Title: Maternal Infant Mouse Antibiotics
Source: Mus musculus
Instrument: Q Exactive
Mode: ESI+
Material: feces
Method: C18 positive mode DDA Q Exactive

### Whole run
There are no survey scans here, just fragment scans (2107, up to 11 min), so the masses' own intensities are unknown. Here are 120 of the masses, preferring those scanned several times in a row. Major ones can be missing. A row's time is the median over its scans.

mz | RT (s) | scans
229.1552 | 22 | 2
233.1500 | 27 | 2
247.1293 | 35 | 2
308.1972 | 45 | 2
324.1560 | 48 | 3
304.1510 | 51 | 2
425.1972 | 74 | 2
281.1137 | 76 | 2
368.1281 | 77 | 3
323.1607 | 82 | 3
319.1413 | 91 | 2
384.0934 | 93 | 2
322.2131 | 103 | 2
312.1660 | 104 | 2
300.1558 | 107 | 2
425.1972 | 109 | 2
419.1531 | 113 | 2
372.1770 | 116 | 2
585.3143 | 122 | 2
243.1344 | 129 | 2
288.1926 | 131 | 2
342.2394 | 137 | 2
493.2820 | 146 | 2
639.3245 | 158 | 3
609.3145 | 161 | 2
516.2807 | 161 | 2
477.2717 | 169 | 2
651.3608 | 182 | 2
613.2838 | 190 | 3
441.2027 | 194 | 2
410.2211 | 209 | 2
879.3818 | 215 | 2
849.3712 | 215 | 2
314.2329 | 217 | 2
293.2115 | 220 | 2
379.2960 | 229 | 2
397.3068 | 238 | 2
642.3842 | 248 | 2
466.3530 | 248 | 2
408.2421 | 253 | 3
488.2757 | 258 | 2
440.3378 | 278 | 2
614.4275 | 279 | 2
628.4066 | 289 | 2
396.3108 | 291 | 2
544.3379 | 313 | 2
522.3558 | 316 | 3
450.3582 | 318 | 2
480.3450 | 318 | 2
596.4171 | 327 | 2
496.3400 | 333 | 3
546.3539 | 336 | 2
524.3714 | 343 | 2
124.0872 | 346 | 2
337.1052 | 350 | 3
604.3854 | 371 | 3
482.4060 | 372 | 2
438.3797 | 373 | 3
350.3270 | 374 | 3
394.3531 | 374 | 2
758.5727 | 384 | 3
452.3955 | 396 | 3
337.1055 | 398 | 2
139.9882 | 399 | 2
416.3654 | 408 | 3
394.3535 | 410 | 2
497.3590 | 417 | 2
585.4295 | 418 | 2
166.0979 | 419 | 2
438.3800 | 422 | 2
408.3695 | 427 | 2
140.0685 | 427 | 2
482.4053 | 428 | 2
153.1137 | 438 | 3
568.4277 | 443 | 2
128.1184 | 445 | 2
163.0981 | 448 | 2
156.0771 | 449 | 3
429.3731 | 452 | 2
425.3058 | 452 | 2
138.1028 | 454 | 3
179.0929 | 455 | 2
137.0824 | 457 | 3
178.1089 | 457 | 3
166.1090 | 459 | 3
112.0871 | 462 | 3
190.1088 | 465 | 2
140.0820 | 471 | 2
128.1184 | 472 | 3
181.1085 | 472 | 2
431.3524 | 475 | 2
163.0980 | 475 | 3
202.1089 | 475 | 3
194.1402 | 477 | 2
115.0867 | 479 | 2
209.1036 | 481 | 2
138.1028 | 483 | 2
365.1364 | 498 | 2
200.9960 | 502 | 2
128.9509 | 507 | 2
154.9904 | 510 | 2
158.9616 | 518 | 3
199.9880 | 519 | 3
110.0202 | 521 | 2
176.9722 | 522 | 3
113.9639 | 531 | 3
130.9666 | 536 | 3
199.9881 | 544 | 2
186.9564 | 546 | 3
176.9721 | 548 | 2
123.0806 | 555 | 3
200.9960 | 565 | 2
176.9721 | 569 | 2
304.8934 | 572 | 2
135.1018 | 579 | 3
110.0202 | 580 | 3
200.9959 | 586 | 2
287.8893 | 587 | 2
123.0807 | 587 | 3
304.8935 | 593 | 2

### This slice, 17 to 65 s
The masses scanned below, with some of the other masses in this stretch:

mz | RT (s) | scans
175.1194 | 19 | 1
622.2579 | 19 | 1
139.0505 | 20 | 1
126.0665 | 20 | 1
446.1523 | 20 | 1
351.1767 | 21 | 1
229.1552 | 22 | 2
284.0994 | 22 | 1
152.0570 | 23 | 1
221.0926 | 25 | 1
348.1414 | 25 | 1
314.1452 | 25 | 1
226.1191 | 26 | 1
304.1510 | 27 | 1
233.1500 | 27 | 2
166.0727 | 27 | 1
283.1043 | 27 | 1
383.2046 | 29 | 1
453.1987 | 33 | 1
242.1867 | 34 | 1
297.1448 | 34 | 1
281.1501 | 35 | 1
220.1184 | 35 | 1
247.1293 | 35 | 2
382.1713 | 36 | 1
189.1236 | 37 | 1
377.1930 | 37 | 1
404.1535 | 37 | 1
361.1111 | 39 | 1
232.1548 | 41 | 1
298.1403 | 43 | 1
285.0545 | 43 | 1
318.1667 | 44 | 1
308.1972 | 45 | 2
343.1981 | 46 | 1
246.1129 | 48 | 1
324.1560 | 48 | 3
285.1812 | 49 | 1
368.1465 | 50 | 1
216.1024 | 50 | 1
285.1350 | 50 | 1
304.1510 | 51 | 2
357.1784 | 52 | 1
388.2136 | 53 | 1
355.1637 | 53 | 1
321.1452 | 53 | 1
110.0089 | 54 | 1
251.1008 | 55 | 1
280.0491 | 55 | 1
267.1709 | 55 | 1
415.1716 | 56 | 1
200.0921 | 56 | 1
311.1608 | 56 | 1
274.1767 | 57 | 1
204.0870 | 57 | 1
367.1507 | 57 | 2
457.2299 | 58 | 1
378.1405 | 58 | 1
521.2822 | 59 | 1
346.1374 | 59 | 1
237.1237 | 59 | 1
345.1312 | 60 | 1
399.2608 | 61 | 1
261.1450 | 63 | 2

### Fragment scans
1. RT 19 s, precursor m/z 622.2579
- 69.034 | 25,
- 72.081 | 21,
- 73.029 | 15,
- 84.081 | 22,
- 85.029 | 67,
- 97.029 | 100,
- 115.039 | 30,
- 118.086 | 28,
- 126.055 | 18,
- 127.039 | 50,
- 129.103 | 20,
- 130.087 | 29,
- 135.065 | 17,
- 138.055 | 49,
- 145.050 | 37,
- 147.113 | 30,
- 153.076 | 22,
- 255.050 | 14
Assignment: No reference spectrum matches. Candidate ion formulas, none certain: C24H40N5O14+, score 0.25. Low-mass fragments fit 153.076 C5H13O5+, 147.113 C6H15N2O2+, 145.050 C6H9O4+, 138.055 C7H8NO2+, 135.065 C5H11O4+, 130.087 C6H12NO2+, 129.103 C6H13N2O+, 127.039 C6H7O3+, 126.055 C6H8NO2+, 118.086 C5H12NO2+, 115.039 C5H7O3+, 97.029 C5H5O2+, 85.029 C4H5O2+, 84.081 C5H10N+, 73.029 C3H5O2+, 72.081 C4H10N+, 69.034 C4H5O+. Often a marker: 84.081 (lysine or pipecolate immonium); isomers are possible.

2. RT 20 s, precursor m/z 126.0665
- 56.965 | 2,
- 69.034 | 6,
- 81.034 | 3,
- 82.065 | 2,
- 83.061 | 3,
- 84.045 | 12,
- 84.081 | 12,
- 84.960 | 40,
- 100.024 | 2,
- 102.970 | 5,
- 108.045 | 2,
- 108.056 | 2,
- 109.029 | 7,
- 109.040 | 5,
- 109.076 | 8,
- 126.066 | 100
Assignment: Likely formula C5H7N3O ([M+H]+, ion C5H8N3O+).

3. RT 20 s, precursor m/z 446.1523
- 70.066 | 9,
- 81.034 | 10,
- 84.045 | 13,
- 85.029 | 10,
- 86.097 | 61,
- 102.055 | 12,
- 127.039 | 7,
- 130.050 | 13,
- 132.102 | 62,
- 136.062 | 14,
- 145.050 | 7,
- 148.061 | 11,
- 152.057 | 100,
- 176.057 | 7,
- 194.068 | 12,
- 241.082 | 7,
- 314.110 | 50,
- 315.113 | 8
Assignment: Tentative composition C16H24N5O10+.
Annotated peaks: 70.066 = C4H8N+ | 81.034 = C5H5O+ | 84.045 = C4H6NO+ | 85.029 = C4H5O2+ | 86.097 = C5H12N+ | 102.055 = C4H8NO2+ | 127.039 = C6H7O3+ | 130.050 = C5H8NO3+ | 132.102 = C6H14NO2+ | 136.062 = C5H6N5+ | 145.050 = C6H9O4+ | 148.061 = C5H10NO4+ | 152.057 = C5H6N5O+ | 176.057 = C7H6N5O+ | 194.068 = C7H8N5O2+ | 241.082 = C10H13N2O5+ | 314.110 = C11H16N5O6+

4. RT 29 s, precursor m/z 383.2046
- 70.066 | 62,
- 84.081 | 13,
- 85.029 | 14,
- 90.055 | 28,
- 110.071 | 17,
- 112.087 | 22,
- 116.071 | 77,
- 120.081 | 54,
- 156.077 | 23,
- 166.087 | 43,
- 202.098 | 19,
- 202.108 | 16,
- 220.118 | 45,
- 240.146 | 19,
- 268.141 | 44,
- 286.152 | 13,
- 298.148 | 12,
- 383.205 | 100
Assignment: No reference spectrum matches. Candidate ion formulas, none certain: C16H27N6O5+, score 0.41. Low-mass fragments fit 166.087 C9H12NO2+, 156.077 C6H10N3O2+, 120.081 C8H10N+, 116.071 C5H10NO2+, 112.087 C5H10N3+, 110.071 C5H8N3+, 90.055 C3H8NO2+, 85.029 C4H5O2+, 84.081 C5H10N+, 70.066 C4H8N+. Often a marker: 120.081 (phenylalanine immonium), 110.071 (histidine immonium), 84.081 (lysine or pipecolate immonium); isomers are possible.

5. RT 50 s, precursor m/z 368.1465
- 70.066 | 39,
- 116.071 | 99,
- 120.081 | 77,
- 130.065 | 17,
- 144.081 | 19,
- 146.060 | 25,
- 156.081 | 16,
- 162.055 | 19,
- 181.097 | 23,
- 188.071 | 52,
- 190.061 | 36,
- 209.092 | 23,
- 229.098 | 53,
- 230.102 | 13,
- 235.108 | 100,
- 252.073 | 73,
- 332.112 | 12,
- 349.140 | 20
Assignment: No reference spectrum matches. Formula: undetermined. Low-mass fragments fit 156.081 C11H10N+, 144.081 C10H10N+, 130.065 C9H8N+, 120.081 C8H10N+, 116.071 C5H10NO2+, 70.066 C4H8N+. Often a marker: 130.065 (indole methylene), 120.081 (phenylalanine immonium), 70.066 (proline immonium); isomers are possible.

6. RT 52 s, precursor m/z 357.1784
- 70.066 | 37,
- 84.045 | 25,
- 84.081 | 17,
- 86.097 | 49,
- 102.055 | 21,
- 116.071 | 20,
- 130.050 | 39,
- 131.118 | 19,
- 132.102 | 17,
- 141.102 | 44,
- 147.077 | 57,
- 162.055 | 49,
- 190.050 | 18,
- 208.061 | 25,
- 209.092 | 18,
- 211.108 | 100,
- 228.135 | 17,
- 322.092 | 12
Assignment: Tentative composition C15H25N4O6+. A better scan would help confirm this.
Annotated peaks: 70.066 = C4H8N+ | 84.045 = C4H6NO+ | 84.081 = C5H10N+ | 86.097 = C5H12N+ | 102.055 = C4H8NO2+ | 116.071 = C5H10NO2+ | 130.050 = C5H8NO3+ | 131.118 = C6H15N2O+ | 132.102 = C6H14NO2+ | 141.102 = C7H13N2O+ | 147.077 = C5H11N2O3+ | 162.055 = C9H8NO2+ | 190.050 = C10H8NO3+ | 208.061 = C10H10NO4+ | 209.092 = C10H13N2O3+ | 211.108 = C10H15N2O3+ | 228.135 = C10H18N3O3+

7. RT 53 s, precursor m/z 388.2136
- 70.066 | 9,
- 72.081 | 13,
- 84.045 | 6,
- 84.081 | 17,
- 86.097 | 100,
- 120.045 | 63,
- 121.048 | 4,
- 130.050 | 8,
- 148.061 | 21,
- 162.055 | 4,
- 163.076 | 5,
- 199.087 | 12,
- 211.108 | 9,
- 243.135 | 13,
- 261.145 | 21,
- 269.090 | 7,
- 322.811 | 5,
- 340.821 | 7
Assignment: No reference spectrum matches. Formula: undetermined. Low-mass fragments fit 148.061 C5H10NO4+, 130.050 C5H8NO3+, 86.097 C5H12N+, 84.081 C5H10N+, 84.045 C4H6NO+, 72.081 C4H10N+, 70.066 C4H8N+. Often a marker: 86.097 (leucine or isoleucine immonium), 84.081 (lysine or pipecolate immonium); isomers are possible.

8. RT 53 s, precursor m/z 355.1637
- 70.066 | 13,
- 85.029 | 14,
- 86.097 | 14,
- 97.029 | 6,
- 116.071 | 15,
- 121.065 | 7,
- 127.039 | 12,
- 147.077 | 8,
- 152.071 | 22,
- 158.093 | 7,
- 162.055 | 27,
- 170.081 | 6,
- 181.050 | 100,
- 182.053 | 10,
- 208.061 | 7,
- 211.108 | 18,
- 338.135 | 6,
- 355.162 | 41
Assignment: Likely formula C15H22N4O6 ([M+H]+, ion C15H23N4O6+).
Annotated peaks: 70.066 = C4H8N+ | 85.029 = C4H5O2+ | 86.097 = C5H12N+ | 97.029 = C5H5O2+ | 116.071 = C5H10NO2+ | 121.065 = C8H9O+ | 127.039 = C6H7O3+ | 147.077 = C5H11N2O3+ | 152.071 = C8H10NO2+ | 158.093 = C6H12N3O2+ | 162.055 = C9H8NO2+ | 170.081 = C8H12NO3+ | 181.050 = C9H9O4+ | 208.061 = C10H10NO4+ | 211.108 = C10H15N2O3+ | 338.135 = C15H20N3O6+ (NH3 lost) | 355.162 = precursor

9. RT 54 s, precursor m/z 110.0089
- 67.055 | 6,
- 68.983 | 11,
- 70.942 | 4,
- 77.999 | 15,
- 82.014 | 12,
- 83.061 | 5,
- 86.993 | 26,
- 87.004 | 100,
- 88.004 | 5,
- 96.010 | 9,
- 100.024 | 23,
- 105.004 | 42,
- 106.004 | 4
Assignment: Probably not a sample metabolite as such: magnesium adduct ion, MgC3H4NO2+.

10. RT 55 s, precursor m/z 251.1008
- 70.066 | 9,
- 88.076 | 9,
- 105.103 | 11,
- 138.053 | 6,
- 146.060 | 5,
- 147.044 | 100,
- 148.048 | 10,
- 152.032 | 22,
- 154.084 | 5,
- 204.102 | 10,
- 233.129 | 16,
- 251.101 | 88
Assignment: Likely formula C10H16N2O4 ([M+Na]+, ion C10H16N2NaO4+). Another ion of the same compound would help confirm this.
Annotated peaks: 70.066 = C4H8N+ | 88.076 = C4H10NO+ | 105.103 = C4H13N2O+ | 138.053 = C5H9NNaO2+ | 146.060 = C9H8NO+ | 147.044 = C9H7O2+ | 152.032 = C5H7NNaO3+ (C5H9NO lost) | 154.084 = C6H13NNaO2+ (C4H3NO2 lost) | 251.101 = precursor

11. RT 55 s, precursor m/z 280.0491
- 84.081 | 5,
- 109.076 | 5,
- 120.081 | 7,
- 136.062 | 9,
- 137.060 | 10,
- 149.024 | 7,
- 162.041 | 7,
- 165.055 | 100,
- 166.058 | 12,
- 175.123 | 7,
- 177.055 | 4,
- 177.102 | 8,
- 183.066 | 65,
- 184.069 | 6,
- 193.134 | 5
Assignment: Tentative composition C9H14NO7S+. Some main peaks are unassigned, so the spectrum may be mixed.

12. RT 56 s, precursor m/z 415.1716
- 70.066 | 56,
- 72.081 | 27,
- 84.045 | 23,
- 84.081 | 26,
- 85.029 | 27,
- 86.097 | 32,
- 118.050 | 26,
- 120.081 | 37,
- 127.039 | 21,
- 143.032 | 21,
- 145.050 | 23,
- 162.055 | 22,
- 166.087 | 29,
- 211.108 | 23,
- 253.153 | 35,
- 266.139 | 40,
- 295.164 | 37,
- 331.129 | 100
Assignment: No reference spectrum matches. Candidate ion formulas, none certain: C18H27N2O9+, score 0.45. Low-mass fragments fit 145.050 C6H9O4+, 127.039 C6H7O3+, 120.081 C8H10N+, 118.050 C4H8NO3+, 86.097 C5H12N+, 85.029 C4H5O2+, 84.081 C5H10N+, 84.045 C4H6NO+, 72.081 C4H10N+, 70.066 C4H8N+. Often a marker: 120.081 (phenylalanine immonium), 86.097 (leucine or isoleucine immonium), 84.081 (lysine or pipecolate immonium); isomers are possible.

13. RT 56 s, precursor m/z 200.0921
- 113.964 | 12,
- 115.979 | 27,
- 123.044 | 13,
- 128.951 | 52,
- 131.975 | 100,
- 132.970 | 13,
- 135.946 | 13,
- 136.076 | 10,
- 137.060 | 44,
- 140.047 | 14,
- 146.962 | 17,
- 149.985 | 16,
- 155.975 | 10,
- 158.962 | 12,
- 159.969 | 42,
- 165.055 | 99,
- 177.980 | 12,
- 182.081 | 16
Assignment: Tentative composition C9H14NO4+. Some main peaks are unassigned, so the spectrum may be mixed.

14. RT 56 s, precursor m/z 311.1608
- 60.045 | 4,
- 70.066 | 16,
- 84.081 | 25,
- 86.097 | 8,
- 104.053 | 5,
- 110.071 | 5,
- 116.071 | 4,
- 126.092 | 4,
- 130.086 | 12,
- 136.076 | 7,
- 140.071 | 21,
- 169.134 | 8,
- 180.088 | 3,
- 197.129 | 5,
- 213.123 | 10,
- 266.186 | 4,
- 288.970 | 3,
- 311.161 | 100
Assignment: Tentative composition C15H23N2O5+.
Annotated peaks: 60.045 = C2H6NO+ | 70.066 = C4H8N+ | 84.081 = C5H10N+ | 86.097 = C5H12N+ | 116.071 = C5H10NO2+ | 126.092 = C7H12NO+ | 130.086 = C6H12NO2+ | 136.076 = C8H10NO+ | 140.071 = C7H10NO2+ | 169.134 = C9H17N2O+ | 197.129 = C10H17N2O2+ | 213.123 = C10H17N2O3+ (C5H6O2 lost) | 311.161 = precursor

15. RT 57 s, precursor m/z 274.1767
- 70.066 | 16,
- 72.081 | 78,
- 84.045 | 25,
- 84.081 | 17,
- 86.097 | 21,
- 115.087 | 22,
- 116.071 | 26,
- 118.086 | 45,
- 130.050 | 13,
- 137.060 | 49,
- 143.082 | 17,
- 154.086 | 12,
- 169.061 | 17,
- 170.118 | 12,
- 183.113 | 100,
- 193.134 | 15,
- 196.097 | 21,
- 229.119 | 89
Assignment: Likely formula C12H23N3O4 ([M+H]+, ion C12H24N3O4+). A better scan would help confirm this.
Annotated peaks: 70.066 = C4H8N+ | 72.081 = C4H10N+ | 84.045 = C4H6NO+ | 84.081 = C5H10N+ | 86.097 = C5H12N+ | 115.087 = C5H11N2O+ | 116.071 = C5H10NO2+ | 118.086 = C5H12NO2+ | 130.050 = C5H8NO3+ | 137.060 = C8H9O2+ | 143.082 = C6H11N2O2+ | 154.086 = C8H12NO2+ | 170.118 = C9H16NO2+ | 183.113 = C9H15N2O2+ (C3H9NO2 lost) | 193.134 = C11H17N2O+ | 196.097 = C10H14NO3+ | 229.119 = C10H17N2O4+ (C2H7N lost)

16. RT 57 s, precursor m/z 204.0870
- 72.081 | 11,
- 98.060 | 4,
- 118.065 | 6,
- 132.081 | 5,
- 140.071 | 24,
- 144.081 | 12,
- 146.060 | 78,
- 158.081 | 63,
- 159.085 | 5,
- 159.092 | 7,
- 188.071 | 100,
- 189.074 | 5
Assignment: The ion is C8H14NO5+. Some main peaks are unassigned, so the spectrum may be mixed.

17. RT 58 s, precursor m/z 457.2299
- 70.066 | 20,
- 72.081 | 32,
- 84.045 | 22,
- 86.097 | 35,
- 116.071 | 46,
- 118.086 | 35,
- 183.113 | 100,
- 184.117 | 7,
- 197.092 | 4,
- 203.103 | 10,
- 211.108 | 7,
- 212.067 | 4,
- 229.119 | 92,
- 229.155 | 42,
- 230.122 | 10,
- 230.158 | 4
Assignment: Comes out with scan 10, and together they fit one molecule, C10H16N2O4, as [M+Na]+ there and [2M+H]+ here. The ion is then C20H33N4O8+.
Annotated peaks: 70.066 = C4H8N+ | 72.081 = C4H10N+ | 84.045 = C4H6NO+ | 86.097 = C5H12N+ | 116.071 = C5H10NO2+ | 118.086 = C5H12NO2+ | 183.113 = C9H15N2O2+ | 197.092 = C9H13N2O3+ | 203.103 = C8H15N2O4+ | 211.108 = C10H15N2O3+ | 212.067 = C8H10N3O4+ | 229.119 = C10H17N2O4+ | 229.155 = C11H21N2O3+

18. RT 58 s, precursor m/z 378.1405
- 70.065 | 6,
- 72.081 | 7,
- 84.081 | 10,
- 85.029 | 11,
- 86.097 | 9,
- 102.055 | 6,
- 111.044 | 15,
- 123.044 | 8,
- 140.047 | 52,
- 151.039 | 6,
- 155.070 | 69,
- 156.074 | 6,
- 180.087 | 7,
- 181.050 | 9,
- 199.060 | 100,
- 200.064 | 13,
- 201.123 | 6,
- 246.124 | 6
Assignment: Likely Glucosyringic acid, COc1cc(C(=O)O)cc(OC)c1OC1OC(CO)C(O)C(O)C1O or a close isomer (C15H20O10, [M+NH4]+). Likely class: Tannins.
Annotated peaks: 85.029 = C4H5O2+ | 111.044 = C6H7O2+ | 123.044 = C7H7O2+ | 140.047 = C7H8O3+• | 151.039 = C8H7O3+ | 155.070 = C8H11O3+ | 180.087 = C6H14NO5+ | 181.050 = C9H9O4+ | 199.060 = C9H11O5+
Candidates for C15H20O10 [M+NH4]+, with the chance of each: Glucosyringic acid, COc1cc(C(=O)O)cc(OC)c1OC1OC(CO)C(O)C(O)C1O, p=0.38 | Benzoic acid + 1O, 2MeO, O-Hex, COc1cc(C(=O)OC2OC(CO)C(O)C(O)C2O)cc(OC)c1O, p=0.12 | other, p=0.50

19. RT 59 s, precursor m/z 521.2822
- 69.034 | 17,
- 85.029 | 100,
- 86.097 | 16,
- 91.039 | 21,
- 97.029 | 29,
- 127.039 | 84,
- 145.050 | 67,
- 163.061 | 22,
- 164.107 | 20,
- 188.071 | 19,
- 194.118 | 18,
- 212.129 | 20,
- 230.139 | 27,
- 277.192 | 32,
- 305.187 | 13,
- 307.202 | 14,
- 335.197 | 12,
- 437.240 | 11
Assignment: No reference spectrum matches. Formula: undetermined. Low-mass fragments fit 164.107 C10H14NO+, 163.061 C6H11O5+, 145.050 C6H9O4+, 127.039 C6H7O3+, 97.029 C5H5O2+, 91.039 C3H7O3+, 86.097 C5H12N+, 85.029 C4H5O2+, 69.034 C4H5O+. Often a marker: 163.061 (hexose oxonium), 86.097 (leucine or isoleucine immonium); isomers are possible.

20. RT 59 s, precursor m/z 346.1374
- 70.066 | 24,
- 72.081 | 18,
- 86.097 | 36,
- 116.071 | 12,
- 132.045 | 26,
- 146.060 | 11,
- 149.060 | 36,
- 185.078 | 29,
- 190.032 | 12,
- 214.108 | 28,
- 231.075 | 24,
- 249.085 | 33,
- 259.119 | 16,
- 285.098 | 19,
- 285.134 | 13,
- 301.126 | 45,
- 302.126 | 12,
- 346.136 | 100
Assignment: Likely formula C15H21N3O5 ([M+Na]+, ion C15H21N3NaO5+). Another ion of the same compound would help confirm this.
Annotated peaks: 70.066 = C4H8N+ | 72.081 = C4H10N+ | 86.097 = C5H12N+ | 116.071 = C5H10NO2+ | 132.045 = C8H6NO+ | 146.060 = C9H8NO+ | 149.060 = C9H9O2+ | 185.078 = C7H14NaO4+ | 214.108 = C10H16NO4+ | 231.075 = C10H12N2NaO3+ | 249.085 = C10H14N2NaO4+ (C5H7NO lost) | 259.119 = C13H18NNaO3+• | 285.098 = C14H16NNaO4+• | 346.136 = precursor

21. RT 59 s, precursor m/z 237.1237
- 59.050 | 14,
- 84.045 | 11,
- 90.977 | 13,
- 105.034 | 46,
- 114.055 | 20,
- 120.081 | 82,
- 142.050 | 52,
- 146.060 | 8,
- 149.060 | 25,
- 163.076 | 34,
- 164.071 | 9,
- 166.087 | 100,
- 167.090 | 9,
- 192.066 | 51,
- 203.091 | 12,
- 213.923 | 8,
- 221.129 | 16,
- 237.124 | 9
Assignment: Tentatively Ala-phe, CC(N)C(=O)NC(Cc1ccccc1)C(=O)O or a related isomer (C12H16N2O3, [M+H]+).
Annotated peaks: 59.050 = C3H7O+ | 84.045 = C4H6NO+ | 105.034 = C7H5O+ | 114.055 = C5H8NO2+ | 120.081 = C8H10N+ | 142.050 = C6H8NO3+ (C6H9N lost) | 146.060 = C9H8NO+ (C3H9NO2 lost) | 149.060 = C9H9O2+ (C3H8N2O lost) | 163.076 = C10H11O2+ (C2H6N2O lost) | 164.071 = C9H10NO2+ (C3H7NO lost) | 166.087 = C9H12NO2+ (C3H5NO lost) | 192.066 = C10H10NO3+ (C2H7N lost) | 237.124 = precursor
Candidates for C12H16N2O3 [M+H]+, with the chance of each: Ala-phe, CC(N)C(=O)NC(Cc1ccccc1)C(=O)O, p=0.10 | other, p=0.90

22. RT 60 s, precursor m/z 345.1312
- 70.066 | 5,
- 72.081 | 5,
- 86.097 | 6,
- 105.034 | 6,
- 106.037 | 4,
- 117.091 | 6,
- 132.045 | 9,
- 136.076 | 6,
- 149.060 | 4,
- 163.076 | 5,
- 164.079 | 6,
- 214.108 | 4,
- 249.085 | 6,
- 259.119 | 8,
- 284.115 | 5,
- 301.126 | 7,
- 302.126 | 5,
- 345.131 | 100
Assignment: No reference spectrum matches. Formula: undetermined. Neutral losses: HNCO to 302.126. Low-mass fragments fit 136.076 C8H10NO+, 117.091 C6H13O2+, 86.097 C5H12N+, 72.081 C4H10N+, 70.066 C4H8N+. Often a marker: 136.076 (tyrosine immonium), 86.097 (leucine or isoleucine immonium), 70.066 (proline immonium); isomers are possible.

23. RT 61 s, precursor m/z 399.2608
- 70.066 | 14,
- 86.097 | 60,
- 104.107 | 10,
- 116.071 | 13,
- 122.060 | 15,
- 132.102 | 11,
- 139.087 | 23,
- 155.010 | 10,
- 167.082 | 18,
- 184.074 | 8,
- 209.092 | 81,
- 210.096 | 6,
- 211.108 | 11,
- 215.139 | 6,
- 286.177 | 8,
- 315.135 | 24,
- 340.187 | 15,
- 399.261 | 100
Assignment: Tentative composition C19H35N4O5+. This spectrum alone may not be enough to confirm it.
Annotated peaks: 70.066 = C4H8N+ | 86.097 = C5H12N+ | 104.107 = C5H14NO+ | 116.071 = C5H10NO2+ | 122.060 = C7H8NO+ | 132.102 = C6H14NO2+ | 139.087 = C7H11N2O+ | 167.082 = C8H11N2O2+ | 209.092 = C10H13N2O3+ | 211.108 = C10H15N2O3+ | 215.139 = C10H19N2O3+ | 286.177 = C13H24N3O4+ | 340.187 = C16H26N3O5+ (C3H9N lost) | 399.261 = precursor

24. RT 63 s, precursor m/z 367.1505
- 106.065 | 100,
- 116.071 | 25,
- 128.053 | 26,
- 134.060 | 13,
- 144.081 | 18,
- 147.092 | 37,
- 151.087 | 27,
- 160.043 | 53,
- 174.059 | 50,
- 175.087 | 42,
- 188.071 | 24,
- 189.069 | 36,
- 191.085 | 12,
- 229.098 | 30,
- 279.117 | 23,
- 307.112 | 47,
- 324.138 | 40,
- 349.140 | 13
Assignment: Likely 1-beta-D-Glucopyranosyl-L-tryptophan, NC(Cc1cn(C2OC(CO)C(O)C(O)C2O)c2ccccc12)C(=O)O or a close isomer (C17H22N2O7, [M+H]+). A better scan would help confirm this.
Annotated peaks: 106.065 = C7H8N+ | 116.071 = C5H10NO2+ | 134.060 = C8H8NO+ | 144.081 = C10H10N+ | 147.092 = C9H11N2+ | 151.087 = C8H11N2O+ | 175.087 = C10H11N2O+ | 188.071 = C11H10NO2+ | 189.069 = C15H9+ | 191.085 = C15H11+ | 229.098 = C13H13N2O2+ | 349.140 = C17H21N2O6+ (H2O lost)

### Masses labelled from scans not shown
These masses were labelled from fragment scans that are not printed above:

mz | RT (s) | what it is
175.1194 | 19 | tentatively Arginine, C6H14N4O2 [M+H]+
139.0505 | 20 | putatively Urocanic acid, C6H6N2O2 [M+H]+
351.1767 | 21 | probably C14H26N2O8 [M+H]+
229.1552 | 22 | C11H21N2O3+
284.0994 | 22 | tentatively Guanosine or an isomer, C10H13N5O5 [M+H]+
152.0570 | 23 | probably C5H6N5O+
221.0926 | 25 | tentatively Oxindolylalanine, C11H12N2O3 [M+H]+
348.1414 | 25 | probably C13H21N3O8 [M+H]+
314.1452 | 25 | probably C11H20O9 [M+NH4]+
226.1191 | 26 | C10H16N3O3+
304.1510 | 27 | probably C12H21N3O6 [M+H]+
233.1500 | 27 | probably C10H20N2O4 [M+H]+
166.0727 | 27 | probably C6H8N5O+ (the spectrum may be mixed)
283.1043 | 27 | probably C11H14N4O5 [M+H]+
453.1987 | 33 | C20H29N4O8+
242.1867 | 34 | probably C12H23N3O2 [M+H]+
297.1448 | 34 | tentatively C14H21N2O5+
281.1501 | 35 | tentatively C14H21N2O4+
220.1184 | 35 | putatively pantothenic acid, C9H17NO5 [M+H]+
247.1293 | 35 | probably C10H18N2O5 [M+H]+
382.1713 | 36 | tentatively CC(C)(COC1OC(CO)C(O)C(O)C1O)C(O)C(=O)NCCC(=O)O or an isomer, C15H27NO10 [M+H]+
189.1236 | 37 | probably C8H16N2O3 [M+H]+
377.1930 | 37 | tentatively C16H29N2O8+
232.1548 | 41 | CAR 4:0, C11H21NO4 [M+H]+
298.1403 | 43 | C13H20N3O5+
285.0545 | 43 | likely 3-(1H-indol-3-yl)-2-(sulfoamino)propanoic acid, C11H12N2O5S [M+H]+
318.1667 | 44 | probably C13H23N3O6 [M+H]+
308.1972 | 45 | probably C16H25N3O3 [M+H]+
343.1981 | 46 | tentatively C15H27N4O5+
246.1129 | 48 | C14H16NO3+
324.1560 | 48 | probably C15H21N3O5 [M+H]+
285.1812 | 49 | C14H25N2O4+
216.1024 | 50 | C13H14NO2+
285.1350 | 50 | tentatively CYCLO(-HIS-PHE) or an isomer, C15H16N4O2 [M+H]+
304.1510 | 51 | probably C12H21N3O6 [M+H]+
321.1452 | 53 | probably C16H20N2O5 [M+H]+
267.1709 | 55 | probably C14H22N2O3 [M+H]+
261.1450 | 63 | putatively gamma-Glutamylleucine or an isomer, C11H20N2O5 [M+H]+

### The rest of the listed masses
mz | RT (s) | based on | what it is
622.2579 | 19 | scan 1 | not assigned
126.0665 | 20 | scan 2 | probably C5H7N3O [M+H]+
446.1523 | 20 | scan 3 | tentatively C16H24N5O10+
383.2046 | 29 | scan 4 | not assigned
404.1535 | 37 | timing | probably [M+Na]+ of the molecule that gives 382.1713 (C15H27NO10)
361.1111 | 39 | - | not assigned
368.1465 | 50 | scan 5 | not assigned
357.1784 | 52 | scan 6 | tentatively C15H25N4O6+
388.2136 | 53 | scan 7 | not assigned
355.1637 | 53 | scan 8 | probably C15H22N4O6 [M+H]+
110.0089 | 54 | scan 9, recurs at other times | probably a magnesium adduct ion (perhaps background, or a peak's tail)
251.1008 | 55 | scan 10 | probably C10H16N2O4 [M+Na]+
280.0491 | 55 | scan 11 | tentatively C9H14NO7S+ (the spectrum may be mixed)
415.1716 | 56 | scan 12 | not assigned
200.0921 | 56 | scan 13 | tentatively C9H14NO4+ (the spectrum may be mixed)
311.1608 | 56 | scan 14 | tentatively C15H23N2O5+
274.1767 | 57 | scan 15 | probably C12H23N3O4 [M+H]+
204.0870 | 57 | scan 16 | probably C8H14NO5+ (the spectrum may be mixed)
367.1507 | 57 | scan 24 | likely 1-beta-D-Glucopyranosyl-L-tryptophan or an isomer, C17H22N2O7 [M+H]+
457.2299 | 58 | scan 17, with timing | probably [2M+H]+ of the molecule that gives 251.1008 (C10H16N2O4)
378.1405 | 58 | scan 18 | likely Glucosyringic acid or an isomer, C15H20O10 [M+NH4]+
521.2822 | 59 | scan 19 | not assigned
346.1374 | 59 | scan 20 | probably C15H21N3O5 [M+Na]+
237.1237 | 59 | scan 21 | tentatively Ala-phe or an isomer, C12H16N2O3 [M+H]+
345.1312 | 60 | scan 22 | not assigned
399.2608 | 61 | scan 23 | tentatively C19H35N4O5+

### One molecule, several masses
- At 36 s, 2 masses probably come from one molecule, tentatively CC(C)(COC1OC(CO)C(O)C(O)C1O)C(O)C(=O)NCCC(=O)O or an isomer (C15H27NO10): 382.1713 [M+H]+ and 404.1535 [M+Na]+.
- At 55 s, 2 masses probably come from one molecule, C10H16N2O4: 251.1008 [M+Na]+ and 457.2299 [2M+H]+.